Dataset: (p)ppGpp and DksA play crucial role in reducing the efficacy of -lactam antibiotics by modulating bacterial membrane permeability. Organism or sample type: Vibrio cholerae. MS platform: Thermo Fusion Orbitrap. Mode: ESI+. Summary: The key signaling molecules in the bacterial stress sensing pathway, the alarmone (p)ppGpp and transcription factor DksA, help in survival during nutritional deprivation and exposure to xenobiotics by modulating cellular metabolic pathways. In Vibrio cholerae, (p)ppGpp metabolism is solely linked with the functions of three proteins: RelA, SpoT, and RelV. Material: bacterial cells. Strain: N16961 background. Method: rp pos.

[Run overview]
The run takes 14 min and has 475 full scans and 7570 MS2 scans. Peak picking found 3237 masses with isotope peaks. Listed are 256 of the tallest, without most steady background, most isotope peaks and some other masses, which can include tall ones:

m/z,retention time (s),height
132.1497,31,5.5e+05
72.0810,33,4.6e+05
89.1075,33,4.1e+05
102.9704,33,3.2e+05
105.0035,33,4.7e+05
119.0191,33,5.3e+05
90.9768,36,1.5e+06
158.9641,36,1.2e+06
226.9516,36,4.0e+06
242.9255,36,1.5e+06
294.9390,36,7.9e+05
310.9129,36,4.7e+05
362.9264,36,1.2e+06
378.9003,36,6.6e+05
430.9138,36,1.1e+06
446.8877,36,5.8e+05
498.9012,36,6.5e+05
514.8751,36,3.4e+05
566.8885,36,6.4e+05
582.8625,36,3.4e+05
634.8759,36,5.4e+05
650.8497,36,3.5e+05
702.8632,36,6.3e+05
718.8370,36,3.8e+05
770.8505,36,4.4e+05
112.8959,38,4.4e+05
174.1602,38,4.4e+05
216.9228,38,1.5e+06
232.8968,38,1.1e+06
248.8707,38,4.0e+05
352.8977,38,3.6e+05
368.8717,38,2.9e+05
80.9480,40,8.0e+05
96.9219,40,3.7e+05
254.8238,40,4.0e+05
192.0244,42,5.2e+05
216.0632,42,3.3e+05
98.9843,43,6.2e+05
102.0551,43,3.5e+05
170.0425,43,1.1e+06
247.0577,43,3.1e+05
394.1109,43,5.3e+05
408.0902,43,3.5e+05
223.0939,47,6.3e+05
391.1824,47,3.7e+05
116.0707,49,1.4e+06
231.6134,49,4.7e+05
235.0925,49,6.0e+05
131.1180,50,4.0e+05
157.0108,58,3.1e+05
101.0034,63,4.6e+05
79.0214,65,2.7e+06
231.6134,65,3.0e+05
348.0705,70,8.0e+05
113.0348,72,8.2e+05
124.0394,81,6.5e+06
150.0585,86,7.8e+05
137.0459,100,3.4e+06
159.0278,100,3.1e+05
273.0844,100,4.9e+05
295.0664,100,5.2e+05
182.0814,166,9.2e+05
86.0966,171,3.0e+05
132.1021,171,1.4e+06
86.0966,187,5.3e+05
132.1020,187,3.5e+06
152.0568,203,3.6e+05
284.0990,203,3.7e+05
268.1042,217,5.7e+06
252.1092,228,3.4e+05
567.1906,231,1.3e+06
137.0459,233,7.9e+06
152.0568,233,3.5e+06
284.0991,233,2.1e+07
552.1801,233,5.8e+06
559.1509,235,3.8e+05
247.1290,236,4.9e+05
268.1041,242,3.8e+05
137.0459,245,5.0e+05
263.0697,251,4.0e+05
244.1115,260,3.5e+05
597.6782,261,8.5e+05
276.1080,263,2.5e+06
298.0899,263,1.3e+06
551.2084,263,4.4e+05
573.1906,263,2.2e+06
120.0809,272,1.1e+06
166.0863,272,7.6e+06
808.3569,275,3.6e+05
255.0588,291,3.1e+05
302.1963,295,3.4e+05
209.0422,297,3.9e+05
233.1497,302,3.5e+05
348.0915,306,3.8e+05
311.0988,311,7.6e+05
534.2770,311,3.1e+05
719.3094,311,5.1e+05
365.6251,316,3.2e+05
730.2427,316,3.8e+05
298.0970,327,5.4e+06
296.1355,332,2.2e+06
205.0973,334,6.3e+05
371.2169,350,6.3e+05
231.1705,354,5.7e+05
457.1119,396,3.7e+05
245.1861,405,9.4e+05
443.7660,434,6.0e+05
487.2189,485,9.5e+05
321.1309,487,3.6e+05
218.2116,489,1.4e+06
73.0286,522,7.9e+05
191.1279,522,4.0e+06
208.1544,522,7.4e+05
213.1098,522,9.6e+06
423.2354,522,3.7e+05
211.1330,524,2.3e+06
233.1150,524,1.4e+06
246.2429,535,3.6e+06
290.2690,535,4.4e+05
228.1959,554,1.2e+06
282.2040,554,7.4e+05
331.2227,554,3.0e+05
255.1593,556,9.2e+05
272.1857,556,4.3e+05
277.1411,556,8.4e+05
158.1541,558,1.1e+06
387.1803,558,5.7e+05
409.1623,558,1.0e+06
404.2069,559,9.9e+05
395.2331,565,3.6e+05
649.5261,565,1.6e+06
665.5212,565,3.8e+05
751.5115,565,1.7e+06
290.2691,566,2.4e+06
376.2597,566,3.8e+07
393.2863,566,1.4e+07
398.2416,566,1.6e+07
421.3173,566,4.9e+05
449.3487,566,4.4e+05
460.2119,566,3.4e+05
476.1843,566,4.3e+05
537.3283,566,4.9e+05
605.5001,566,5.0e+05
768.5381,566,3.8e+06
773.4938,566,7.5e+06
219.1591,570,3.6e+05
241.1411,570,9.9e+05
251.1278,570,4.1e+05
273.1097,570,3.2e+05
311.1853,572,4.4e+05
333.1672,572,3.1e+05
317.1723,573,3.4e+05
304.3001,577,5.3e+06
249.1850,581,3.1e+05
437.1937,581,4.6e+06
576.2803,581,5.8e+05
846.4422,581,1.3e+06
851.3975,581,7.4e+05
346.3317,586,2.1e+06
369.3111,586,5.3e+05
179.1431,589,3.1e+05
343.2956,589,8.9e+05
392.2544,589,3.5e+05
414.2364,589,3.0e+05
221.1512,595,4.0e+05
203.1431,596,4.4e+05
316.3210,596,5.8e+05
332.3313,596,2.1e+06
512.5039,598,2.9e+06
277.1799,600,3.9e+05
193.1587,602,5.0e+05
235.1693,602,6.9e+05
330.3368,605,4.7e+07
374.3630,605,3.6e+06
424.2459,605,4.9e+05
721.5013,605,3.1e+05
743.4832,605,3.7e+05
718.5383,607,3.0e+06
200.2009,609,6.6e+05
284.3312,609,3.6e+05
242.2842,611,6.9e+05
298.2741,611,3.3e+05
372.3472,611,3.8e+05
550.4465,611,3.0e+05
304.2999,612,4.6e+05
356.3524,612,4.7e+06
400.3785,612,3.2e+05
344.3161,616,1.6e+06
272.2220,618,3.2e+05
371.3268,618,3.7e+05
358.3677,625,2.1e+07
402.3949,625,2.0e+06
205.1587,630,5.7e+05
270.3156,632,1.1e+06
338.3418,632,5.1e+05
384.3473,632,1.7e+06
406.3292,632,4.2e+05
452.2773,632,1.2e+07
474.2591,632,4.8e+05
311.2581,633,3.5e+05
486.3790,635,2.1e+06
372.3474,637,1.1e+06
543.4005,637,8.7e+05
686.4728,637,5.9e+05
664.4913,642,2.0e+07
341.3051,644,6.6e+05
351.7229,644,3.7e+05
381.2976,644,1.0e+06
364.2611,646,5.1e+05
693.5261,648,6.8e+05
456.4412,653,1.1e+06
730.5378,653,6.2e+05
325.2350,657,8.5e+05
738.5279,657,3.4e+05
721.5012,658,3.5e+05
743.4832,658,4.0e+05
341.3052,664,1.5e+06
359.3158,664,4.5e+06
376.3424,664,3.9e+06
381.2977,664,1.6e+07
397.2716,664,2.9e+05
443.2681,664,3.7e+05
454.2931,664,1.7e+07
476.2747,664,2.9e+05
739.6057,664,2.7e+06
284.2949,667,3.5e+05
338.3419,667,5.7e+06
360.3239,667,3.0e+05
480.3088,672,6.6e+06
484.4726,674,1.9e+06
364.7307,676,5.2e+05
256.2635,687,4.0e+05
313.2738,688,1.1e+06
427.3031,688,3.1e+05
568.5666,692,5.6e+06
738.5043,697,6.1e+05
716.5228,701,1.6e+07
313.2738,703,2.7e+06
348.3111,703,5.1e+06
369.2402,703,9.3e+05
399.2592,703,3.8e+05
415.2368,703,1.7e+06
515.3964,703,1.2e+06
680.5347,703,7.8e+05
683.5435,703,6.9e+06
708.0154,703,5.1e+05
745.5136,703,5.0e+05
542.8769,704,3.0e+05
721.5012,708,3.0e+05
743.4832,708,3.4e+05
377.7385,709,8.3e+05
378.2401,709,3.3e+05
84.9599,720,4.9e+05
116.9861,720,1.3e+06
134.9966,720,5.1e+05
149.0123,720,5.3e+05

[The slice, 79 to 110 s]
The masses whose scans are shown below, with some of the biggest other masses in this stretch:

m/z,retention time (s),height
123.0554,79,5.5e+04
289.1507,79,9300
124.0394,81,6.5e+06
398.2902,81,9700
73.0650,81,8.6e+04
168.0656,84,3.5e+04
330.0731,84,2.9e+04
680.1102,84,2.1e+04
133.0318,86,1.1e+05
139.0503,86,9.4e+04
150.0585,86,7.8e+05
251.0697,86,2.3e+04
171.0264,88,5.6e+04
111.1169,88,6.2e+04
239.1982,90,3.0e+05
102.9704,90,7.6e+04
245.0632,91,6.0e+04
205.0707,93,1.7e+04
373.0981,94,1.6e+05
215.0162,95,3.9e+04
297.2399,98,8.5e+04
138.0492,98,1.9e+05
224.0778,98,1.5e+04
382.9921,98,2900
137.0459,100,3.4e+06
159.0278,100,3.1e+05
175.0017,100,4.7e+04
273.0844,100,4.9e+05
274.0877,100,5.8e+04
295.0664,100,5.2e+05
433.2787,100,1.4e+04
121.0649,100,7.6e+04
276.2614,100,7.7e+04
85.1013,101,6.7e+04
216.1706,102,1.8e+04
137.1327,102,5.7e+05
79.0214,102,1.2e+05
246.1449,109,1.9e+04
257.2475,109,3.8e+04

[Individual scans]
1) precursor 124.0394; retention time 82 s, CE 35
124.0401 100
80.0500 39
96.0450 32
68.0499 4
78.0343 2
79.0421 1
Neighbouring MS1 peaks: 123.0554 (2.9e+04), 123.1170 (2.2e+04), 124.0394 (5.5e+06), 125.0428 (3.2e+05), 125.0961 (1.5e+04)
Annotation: Composition C6H6NO2+; not identified further.
Annotated peaks: 124.0401 precursor; 96.0450 C5H6NO+; 80.0500 C5H6N+; 78.0343 C5H4N+; 68.0499 C4H6N+

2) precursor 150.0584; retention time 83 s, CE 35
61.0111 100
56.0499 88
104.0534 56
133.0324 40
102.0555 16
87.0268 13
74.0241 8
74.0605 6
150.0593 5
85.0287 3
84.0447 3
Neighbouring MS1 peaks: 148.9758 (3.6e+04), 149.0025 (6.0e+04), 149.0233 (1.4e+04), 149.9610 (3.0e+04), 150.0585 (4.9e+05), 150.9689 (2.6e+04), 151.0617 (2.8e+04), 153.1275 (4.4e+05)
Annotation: Methionine, C5H11NO2S, [M+H]+, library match (level 2). SMILES CSCCC(N)C(=O)O.
Annotated peaks: 150.0593 precursor; 133.0324 C5H9O2S+; 104.0534 C4H10NS+; 102.0555 C4H8NO2+; 87.0268 C4H7S+; 85.0287 C4H5O2+; 84.0447 C4H6NO+; 74.0605 C3H8NO+; 74.0241 C2H4NO2+; 61.0111 C2H5S+; 56.0499 C3H6N+

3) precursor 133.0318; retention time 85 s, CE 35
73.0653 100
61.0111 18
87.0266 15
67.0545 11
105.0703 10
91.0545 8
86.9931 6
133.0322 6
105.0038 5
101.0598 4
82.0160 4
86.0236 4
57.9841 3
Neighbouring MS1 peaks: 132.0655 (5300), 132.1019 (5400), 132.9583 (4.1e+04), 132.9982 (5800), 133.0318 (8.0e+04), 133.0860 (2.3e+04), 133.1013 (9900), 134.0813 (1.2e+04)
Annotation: Appears at about the same time as scan 2, and together they fit one molecule, C5H11NO2S, as [M+H]+ there and [M+H-NH3]+ here. So this ion is probably C5H9O2S+.
Chance of each structure for C5H8O2S [M+H]+: C=CCOC(=O)SC (in silico), p=0.06; 4,4-dimethyl-1,3-oxathiolan-2-one, CC1(C)COC(=O)S1, p=0.05; something else, p=0.89
Annotated peaks: 133.0322 precursor; 87.0266 C4H7S+; 73.0653 C4H9O+; 67.0545 C5H7+; 61.0111 C2H5S+

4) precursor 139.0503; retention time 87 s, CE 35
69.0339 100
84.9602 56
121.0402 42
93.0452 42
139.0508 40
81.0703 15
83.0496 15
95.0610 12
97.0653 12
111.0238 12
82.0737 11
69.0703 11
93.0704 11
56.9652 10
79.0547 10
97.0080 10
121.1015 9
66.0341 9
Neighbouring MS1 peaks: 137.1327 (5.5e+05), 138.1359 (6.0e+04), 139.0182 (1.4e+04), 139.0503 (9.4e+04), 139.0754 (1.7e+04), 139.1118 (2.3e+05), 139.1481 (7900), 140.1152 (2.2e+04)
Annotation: C6H7N2O2+; most likely C6H6N2O2 as [M+H]+. No structure assigned.
Chance of each structure for C6H6N2O2 [M+H]+: Urocanic acid, O=C(O)C=Cc1cnc[nH]1, p=0.44; 2-(1H-pyrimidin-6-ylidene)acetic acid, O=C(O)C=C1C=CN=CN1, p=0.10; 2-cyanoethyl-isoxazolin-5-one, N#CCCC1=NOC(=O)C1, p=0.03; 1H-1,4-diazepine-7-carboxylic acid, O=C(O)C1=CC=NC=CN1, p=0.03; 3-imino-4H-pyridine-2-carboxylic acid, N=C1CC=CN=C1C(=O)O, p=0.03; something else, p=0.37
Annotated peaks: 139.0508 precursor; 121.0402 C6H5N2O+; 95.0610 C5H7N2+; 93.0452 C5H5N2+; 83.0496 C5H7O+; 69.0339 C4H5O+; 66.0341 C4H4N+

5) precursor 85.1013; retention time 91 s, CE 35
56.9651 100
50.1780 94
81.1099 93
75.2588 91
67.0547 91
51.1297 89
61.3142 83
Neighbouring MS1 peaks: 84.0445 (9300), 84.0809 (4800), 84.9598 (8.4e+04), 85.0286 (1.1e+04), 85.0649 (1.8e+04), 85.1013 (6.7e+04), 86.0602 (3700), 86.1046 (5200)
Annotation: Best ion formula, uncertain: C6H13+. Some main peaks are unassigned, so the spectrum may be mixed. The spectrum may be mixed.

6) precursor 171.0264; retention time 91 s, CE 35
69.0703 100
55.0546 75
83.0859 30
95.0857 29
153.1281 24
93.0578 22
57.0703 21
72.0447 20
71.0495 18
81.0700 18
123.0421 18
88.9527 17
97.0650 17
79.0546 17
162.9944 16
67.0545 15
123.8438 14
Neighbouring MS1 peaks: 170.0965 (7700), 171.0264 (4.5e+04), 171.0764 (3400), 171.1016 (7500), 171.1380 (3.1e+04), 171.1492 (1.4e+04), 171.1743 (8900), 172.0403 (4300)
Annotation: Fragments with one fitting formula: 71.0495 C4H7O+. No confident formula. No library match. The spectrum may be mixed.

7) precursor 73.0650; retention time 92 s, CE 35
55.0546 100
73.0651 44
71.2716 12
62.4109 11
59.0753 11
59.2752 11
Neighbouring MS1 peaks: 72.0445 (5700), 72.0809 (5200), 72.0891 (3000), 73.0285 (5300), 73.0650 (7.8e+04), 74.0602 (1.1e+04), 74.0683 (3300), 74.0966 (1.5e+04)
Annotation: C4H9O+; most likely C4H8O as [M+H]+. No structure assigned. This scan alone may not settle the call.
Chance of each structure for C4H8O [M+H]+: 2-methylpropanal, CC(C)C=O, p=0.19; Butanone, CCC(C)=O, p=0.10; Butanal, CCCC=O, p=0.07; Cyclobutanol, OC1CCC1, p=0.04; Tetrahydrofuran, C1CCOC1, p=0.03; something else, p=0.57
Annotated peaks: 73.0651 precursor; 55.0546 C4H7+

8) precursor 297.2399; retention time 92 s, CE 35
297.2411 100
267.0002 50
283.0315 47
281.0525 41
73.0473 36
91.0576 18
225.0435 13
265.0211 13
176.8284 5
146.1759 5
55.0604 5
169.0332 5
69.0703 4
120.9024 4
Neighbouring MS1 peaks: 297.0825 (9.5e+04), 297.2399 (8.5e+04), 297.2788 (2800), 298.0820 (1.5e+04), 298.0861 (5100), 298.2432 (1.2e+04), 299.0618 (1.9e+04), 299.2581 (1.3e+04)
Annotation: Composition C16H34NaO3+; not identified further. Another ion of the same compound would help confirm this. Some main peaks are unassigned, so the spectrum may be mixed. The spectrum may be mixed.

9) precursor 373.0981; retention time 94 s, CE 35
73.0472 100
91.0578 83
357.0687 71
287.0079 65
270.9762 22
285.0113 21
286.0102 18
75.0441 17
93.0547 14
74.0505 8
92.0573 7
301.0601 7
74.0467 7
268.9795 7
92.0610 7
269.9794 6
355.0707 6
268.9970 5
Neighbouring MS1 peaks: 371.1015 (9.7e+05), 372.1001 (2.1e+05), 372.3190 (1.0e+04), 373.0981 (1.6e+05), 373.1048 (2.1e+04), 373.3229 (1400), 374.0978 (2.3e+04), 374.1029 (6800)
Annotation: Likely siloxane background ion.

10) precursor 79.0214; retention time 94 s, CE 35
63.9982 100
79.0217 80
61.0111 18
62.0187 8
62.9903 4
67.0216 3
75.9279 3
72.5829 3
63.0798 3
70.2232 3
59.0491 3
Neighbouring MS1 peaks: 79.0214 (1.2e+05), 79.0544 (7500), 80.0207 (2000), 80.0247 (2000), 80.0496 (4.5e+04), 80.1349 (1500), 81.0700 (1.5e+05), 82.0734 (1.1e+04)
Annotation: [M+H]+ of C2H6OS, probably Dimethyl sulfoxide, C[S+](C)[O-]. This scan alone may not settle the call.
Chance of each structure for C2H6OS [M+H]+: Dimethyl sulfoxide, C[S+](C)[O-], p=0.84; something else, p=0.16
Annotated peaks: 79.0217 precursor; 62.9903 CH3OS+; 61.0111 C2H5S+

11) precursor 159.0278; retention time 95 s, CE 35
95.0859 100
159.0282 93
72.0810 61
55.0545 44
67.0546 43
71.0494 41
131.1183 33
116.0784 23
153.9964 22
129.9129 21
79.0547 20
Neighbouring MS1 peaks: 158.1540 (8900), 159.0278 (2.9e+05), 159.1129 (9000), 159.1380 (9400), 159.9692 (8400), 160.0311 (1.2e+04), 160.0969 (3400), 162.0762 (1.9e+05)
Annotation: Composition C5H4N4NaO+; not identified further. Another ion of the same compound would help confirm this. Some main peaks are unassigned, so the spectrum may be mixed.

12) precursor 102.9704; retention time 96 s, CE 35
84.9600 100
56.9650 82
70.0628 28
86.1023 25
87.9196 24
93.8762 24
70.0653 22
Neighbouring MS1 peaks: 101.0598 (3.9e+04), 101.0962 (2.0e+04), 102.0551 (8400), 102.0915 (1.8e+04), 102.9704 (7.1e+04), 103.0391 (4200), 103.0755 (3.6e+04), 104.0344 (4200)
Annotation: Likely inorganic or metal-containing ion.

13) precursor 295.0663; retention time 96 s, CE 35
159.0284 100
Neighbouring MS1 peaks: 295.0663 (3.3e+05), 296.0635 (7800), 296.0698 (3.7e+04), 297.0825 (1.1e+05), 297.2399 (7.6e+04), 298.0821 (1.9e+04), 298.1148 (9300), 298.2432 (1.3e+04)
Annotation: Elutes with scan 11, and together they fit one molecule, C5H4N4O, as [M+Na]+ there and [2M+Na]+ here. The ion is then C10H8N8NaO2+.
Annotated peaks: 159.0284 C5H4N4NaO+

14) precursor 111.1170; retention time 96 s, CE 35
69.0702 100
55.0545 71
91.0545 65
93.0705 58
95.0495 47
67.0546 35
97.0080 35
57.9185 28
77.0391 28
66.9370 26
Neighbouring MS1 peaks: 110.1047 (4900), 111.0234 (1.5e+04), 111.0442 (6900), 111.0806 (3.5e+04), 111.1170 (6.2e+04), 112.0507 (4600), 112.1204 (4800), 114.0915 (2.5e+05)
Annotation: Composition C8H15+; not identified further.

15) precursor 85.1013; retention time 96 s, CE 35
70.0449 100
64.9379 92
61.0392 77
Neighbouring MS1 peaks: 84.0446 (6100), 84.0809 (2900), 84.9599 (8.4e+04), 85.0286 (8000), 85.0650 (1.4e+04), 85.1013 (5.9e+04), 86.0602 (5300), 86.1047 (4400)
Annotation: Best ion formula, uncertain: C6H13+. Some main peaks are unassigned, so the spectrum may be mixed. The spectrum may be mixed.

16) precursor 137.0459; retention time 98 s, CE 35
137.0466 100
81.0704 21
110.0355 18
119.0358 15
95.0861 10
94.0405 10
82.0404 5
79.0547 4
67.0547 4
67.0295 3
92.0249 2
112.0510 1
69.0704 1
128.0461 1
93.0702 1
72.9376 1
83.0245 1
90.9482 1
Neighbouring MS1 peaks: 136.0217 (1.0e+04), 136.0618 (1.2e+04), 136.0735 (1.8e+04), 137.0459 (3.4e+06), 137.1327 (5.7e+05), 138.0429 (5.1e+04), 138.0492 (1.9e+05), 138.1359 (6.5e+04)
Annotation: Appears at about the same time as scan 11, and the two masses fit one molecule, C5H4N4O, as [M+Na]+ there and [M+H]+ here. [M+H]+ of C5H4N4O; best candidate, uncertain: Hypoxanthine, Oc1ncnc2nc[nH]c12.
Chance of each structure for C5H4N4O [M+H]+: Hypoxanthine, Oc1ncnc2nc[nH]c12, p=0.62; Allopurinol, Oc1ncnc2n[nH]cc12, p=0.04; something else, p=0.34
Annotated peaks: 137.0466 precursor; 119.0358 C5H3N4+; 110.0355 C4H4N3O+; 94.0405 C4H4N3+; 92.0249 C4H2N3+; 82.0404 C3H4N3+; 67.0295 C3H3N2+

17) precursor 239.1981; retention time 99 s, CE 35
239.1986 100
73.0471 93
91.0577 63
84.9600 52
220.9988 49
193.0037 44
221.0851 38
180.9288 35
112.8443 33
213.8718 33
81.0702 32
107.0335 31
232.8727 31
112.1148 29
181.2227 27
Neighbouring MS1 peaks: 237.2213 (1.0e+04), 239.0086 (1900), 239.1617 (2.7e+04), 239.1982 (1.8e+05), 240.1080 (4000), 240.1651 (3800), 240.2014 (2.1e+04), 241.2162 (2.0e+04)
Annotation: Likely siloxane background ion. This scan alone may not settle the call.

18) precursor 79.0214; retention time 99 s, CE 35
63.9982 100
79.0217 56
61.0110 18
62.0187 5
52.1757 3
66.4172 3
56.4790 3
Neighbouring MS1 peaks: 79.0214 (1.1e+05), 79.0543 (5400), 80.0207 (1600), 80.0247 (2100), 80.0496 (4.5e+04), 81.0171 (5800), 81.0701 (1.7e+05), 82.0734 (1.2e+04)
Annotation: Dimethyl sulfoxide, C[S+](C)[O-]; C2H6OS, [M+H]+. No standard was run.
Chance of each structure for C2H6OS [M+H]+: Dimethyl sulfoxide, C[S+](C)[O-], p=0.90; something else, p=0.10
Annotated peaks: 79.0217 precursor; 61.0110 C2H5S+

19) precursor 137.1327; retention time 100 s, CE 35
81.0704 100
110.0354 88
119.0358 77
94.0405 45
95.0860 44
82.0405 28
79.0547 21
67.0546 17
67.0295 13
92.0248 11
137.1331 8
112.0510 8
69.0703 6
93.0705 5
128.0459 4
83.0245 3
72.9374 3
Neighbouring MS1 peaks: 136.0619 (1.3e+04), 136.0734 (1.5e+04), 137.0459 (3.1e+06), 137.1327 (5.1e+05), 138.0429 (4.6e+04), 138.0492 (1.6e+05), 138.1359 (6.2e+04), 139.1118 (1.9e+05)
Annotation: Composition C10H17+; not identified further. The spectrum may be mixed.

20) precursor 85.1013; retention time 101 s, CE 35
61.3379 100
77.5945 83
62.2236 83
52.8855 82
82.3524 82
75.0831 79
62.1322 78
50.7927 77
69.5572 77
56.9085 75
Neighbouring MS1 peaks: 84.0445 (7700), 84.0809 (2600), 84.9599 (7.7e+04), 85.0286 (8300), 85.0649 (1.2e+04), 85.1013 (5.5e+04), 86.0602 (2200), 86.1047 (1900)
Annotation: Best ion formula, uncertain: C6H13+. This scan alone may not settle the call. Some main peaks are unassigned, so the spectrum may be mixed. The spectrum may be mixed.

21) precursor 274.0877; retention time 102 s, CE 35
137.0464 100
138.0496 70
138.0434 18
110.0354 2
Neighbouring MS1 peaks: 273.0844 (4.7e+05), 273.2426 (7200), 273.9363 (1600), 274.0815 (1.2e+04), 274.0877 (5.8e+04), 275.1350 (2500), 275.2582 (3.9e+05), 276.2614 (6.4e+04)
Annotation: Best ion formula, uncertain: C10H9N8O2+. The selected precursor is its M+1 isotope peak.

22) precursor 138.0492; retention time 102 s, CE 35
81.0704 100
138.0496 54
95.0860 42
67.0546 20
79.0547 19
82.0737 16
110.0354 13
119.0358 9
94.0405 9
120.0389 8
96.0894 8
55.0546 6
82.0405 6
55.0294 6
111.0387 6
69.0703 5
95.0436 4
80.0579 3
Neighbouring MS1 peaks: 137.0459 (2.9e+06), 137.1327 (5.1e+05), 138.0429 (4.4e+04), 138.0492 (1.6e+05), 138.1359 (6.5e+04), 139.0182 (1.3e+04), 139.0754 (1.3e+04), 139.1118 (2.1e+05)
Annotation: Composition C5H5N4O+; not identified further. The selected precursor is its M+1 isotope peak.

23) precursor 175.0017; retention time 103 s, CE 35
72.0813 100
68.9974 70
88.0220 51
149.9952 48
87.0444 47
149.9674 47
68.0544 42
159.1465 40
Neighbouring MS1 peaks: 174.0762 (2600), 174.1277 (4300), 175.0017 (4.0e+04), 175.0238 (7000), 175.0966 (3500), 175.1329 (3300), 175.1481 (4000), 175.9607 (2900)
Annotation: Appears at about the same time as scan 16, and the two masses fit one molecule, C5H4N4O, as [M+H]+ there and [M+K]+ here. So this ion is probably C5H4KN4O+.

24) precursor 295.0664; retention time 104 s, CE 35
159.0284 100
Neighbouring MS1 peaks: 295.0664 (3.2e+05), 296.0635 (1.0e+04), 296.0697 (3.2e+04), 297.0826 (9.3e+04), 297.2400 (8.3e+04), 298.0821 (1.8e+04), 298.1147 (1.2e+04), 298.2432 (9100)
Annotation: Appears at about the same time as scan 16, and the two masses fit one molecule, C5H4N4O, as [M+H]+ there and [2M+Na]+ here. [2M+Na]+ of C5H4N4O, probably Hypoxanthine, Oc1ncnc2nc[nH]c12. Another ion of the same compound would help confirm this.
Annotated peaks: 159.0284 C5H4N4NaO+

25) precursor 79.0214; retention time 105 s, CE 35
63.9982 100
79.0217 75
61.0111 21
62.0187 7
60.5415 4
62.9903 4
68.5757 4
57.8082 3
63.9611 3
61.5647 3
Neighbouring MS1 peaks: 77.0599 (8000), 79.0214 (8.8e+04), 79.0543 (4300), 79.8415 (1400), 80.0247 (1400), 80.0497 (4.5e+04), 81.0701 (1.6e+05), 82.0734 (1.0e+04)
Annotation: Dimethyl sulfoxide, C[S+](C)[O-]; C2H6OS, [M+H]+. No standard was run.
Chance of each structure for C2H6OS [M+H]+: Dimethyl sulfoxide, C[S+](C)[O-], p=0.90; something else, p=0.10
Annotated peaks: 79.0217 precursor; 61.0111 C2H5S+

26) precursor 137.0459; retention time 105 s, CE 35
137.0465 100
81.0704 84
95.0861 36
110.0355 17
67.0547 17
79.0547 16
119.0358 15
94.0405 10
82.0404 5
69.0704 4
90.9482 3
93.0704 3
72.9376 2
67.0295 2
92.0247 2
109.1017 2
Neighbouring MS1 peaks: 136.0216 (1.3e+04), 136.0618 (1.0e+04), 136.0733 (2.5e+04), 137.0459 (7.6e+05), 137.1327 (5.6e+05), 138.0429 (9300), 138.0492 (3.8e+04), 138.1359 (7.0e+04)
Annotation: Comes out with scan 24, and the two masses fit one molecule, C5H4N4O, as [2M+Na]+ there and [M+H]+ here. So this ion is probably C5H5N4O+.

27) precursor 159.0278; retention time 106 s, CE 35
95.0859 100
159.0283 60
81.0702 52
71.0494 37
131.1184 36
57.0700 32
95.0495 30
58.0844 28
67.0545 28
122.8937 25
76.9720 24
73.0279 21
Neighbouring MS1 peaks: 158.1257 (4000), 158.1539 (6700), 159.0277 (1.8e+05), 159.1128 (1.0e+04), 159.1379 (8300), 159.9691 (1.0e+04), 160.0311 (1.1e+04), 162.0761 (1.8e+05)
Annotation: Elutes with scan 24, and together they fit one molecule, C5H4N4O, as [2M+Na]+ there and [M+Na]+ here. So this ion is probably C5H4N4NaO+.

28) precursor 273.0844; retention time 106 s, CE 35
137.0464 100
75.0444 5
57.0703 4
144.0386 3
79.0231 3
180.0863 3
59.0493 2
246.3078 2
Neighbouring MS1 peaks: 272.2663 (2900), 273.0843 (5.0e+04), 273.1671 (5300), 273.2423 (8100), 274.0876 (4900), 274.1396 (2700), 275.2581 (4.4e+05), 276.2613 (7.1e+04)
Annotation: Comes out with scan 24, and the two masses fit one molecule, C5H4N4O, as [2M+Na]+ there and [2M+H]+ here. [2M+H]+ of C5H4N4O, probably Hypoxanthine, Oc1ncnc2nc[nH]c12. Another ion of the same compound would help confirm this.
Annotated peaks: 137.0464 C5H5N4O+

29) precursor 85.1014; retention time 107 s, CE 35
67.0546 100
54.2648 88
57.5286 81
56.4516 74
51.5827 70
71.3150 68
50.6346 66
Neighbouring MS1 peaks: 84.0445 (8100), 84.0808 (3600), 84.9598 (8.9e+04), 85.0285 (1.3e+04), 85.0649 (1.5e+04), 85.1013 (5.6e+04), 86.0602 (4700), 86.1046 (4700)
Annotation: Best ion formula, uncertain: C6H13+. This scan alone may not settle the call. Some main peaks are unassigned, so the spectrum may be mixed. The spectrum may be mixed.

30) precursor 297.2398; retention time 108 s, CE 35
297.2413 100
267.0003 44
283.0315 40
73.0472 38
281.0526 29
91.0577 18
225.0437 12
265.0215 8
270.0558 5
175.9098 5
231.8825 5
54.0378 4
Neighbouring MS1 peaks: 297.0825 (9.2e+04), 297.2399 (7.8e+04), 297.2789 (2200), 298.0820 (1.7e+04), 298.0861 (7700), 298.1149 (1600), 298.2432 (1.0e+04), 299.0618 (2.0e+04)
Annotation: Composition C16H34NaO3+; not identified further. Another ion of the same compound would help confirm this. Some main peaks are unassigned, so the spectrum may be mixed. The spectrum may be mixed.

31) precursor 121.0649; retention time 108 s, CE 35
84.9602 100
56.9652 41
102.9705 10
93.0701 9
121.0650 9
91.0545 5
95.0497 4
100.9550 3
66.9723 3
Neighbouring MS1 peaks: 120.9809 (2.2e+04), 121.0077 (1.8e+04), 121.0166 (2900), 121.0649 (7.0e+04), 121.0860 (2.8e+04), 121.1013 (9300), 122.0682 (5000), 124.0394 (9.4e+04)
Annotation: Composition C8H9O+; not identified further. May be an in-source fragment. Some main peaks are unassigned, so the spectrum may be mixed. The spectrum may be mixed.

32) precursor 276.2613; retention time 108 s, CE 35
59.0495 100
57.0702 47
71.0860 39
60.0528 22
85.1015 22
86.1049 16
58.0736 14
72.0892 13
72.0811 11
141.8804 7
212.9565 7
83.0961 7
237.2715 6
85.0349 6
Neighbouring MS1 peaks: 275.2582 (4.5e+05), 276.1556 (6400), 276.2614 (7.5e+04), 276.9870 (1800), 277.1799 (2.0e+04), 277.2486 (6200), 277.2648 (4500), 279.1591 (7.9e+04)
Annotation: C16H35O3+; most likely C16H34O3 as [M+H]+. No structure assigned. The selected precursor is its M+1 isotope peak.

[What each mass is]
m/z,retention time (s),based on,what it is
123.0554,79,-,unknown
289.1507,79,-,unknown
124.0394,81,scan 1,C6H6NO2+
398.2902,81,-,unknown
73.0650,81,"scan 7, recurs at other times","probably C4H8O [M+H]+ (perhaps background, or a peak's tail)"
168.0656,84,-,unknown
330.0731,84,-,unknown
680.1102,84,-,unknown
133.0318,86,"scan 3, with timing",probably [M+H-NH3]+ of the molecule that gives 150.0585 (putatively Methionine)
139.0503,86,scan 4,probably C6H6N2O2 [M+H]+
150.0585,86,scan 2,"putatively Methionine, C5H11NO2S [M+H]+"
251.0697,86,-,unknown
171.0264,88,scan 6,unknown
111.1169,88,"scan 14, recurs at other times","probably C8H15+ (perhaps background, or a peak's tail)"
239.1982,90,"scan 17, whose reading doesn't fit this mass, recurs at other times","unknown (perhaps background, or a peak's tail)"
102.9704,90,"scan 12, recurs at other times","probably an inorganic or metal-containing ion (perhaps background, or a peak's tail)"
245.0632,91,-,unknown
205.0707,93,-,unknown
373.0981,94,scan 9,probably a siloxane background ion
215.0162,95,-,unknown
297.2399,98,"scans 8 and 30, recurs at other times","probably C16H34NaO3+ (the spectrum may be mixed) (perhaps background, or a peak's tail)"
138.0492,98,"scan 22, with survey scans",probably an isotope peak of 137.0459
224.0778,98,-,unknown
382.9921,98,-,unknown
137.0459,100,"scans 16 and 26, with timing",probably [M+H]+ of the molecule that gives 295.0664 (likely Hypoxanthine)
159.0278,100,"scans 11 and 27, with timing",probably [M+Na]+ of the molecule that gives 295.0664 (likely Hypoxanthine)
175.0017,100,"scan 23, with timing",probably [M+K]+ of the molecule that gives 295.0664 (likely Hypoxanthine)
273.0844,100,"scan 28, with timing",probably [2M+H]+ of the molecule that gives 295.0664 (likely Hypoxanthine)
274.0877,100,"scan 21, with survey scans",probably an isotope peak of 273.0844
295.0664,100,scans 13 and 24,"likely Hypoxanthine, C5H4N4O [2M+Na]+"
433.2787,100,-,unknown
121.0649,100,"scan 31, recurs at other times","probably C8H9O+ (the spectrum may be mixed) (perhaps background, or a peak's tail)"
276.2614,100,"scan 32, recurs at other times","perhaps an isotope peak of C16H35O3+ (perhaps background, or a peak's tail)"
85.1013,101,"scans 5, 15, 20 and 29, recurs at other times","tentatively C6H13+ (the spectrum may be mixed) (perhaps background, or a peak's tail)"
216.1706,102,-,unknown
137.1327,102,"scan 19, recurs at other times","probably C10H17+ (the spectrum may be mixed) (perhaps background, or a peak's tail)"
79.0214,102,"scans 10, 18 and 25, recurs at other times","likely Dimethyl sulfoxide, C2H6OS [M+H]+, usually a lab contaminant (perhaps background, or a peak's tail)"
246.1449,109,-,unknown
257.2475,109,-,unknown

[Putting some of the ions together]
- At 86 s, 2 masses probably come from one molecule, putatively Methionine (C5H11NO2S): 150.0585 [M+H]+ and 133.0318 [M+H-NH3]+.
- At 100 s, 5 masses probably come from one molecule, likely Hypoxanthine (C5H4N4O): 295.0664 [2M+Na]+, 137.0459 [M+H]+, 159.0278 [M+Na]+, 175.0017 [M+K]+ and 273.0844 [2M+H]+.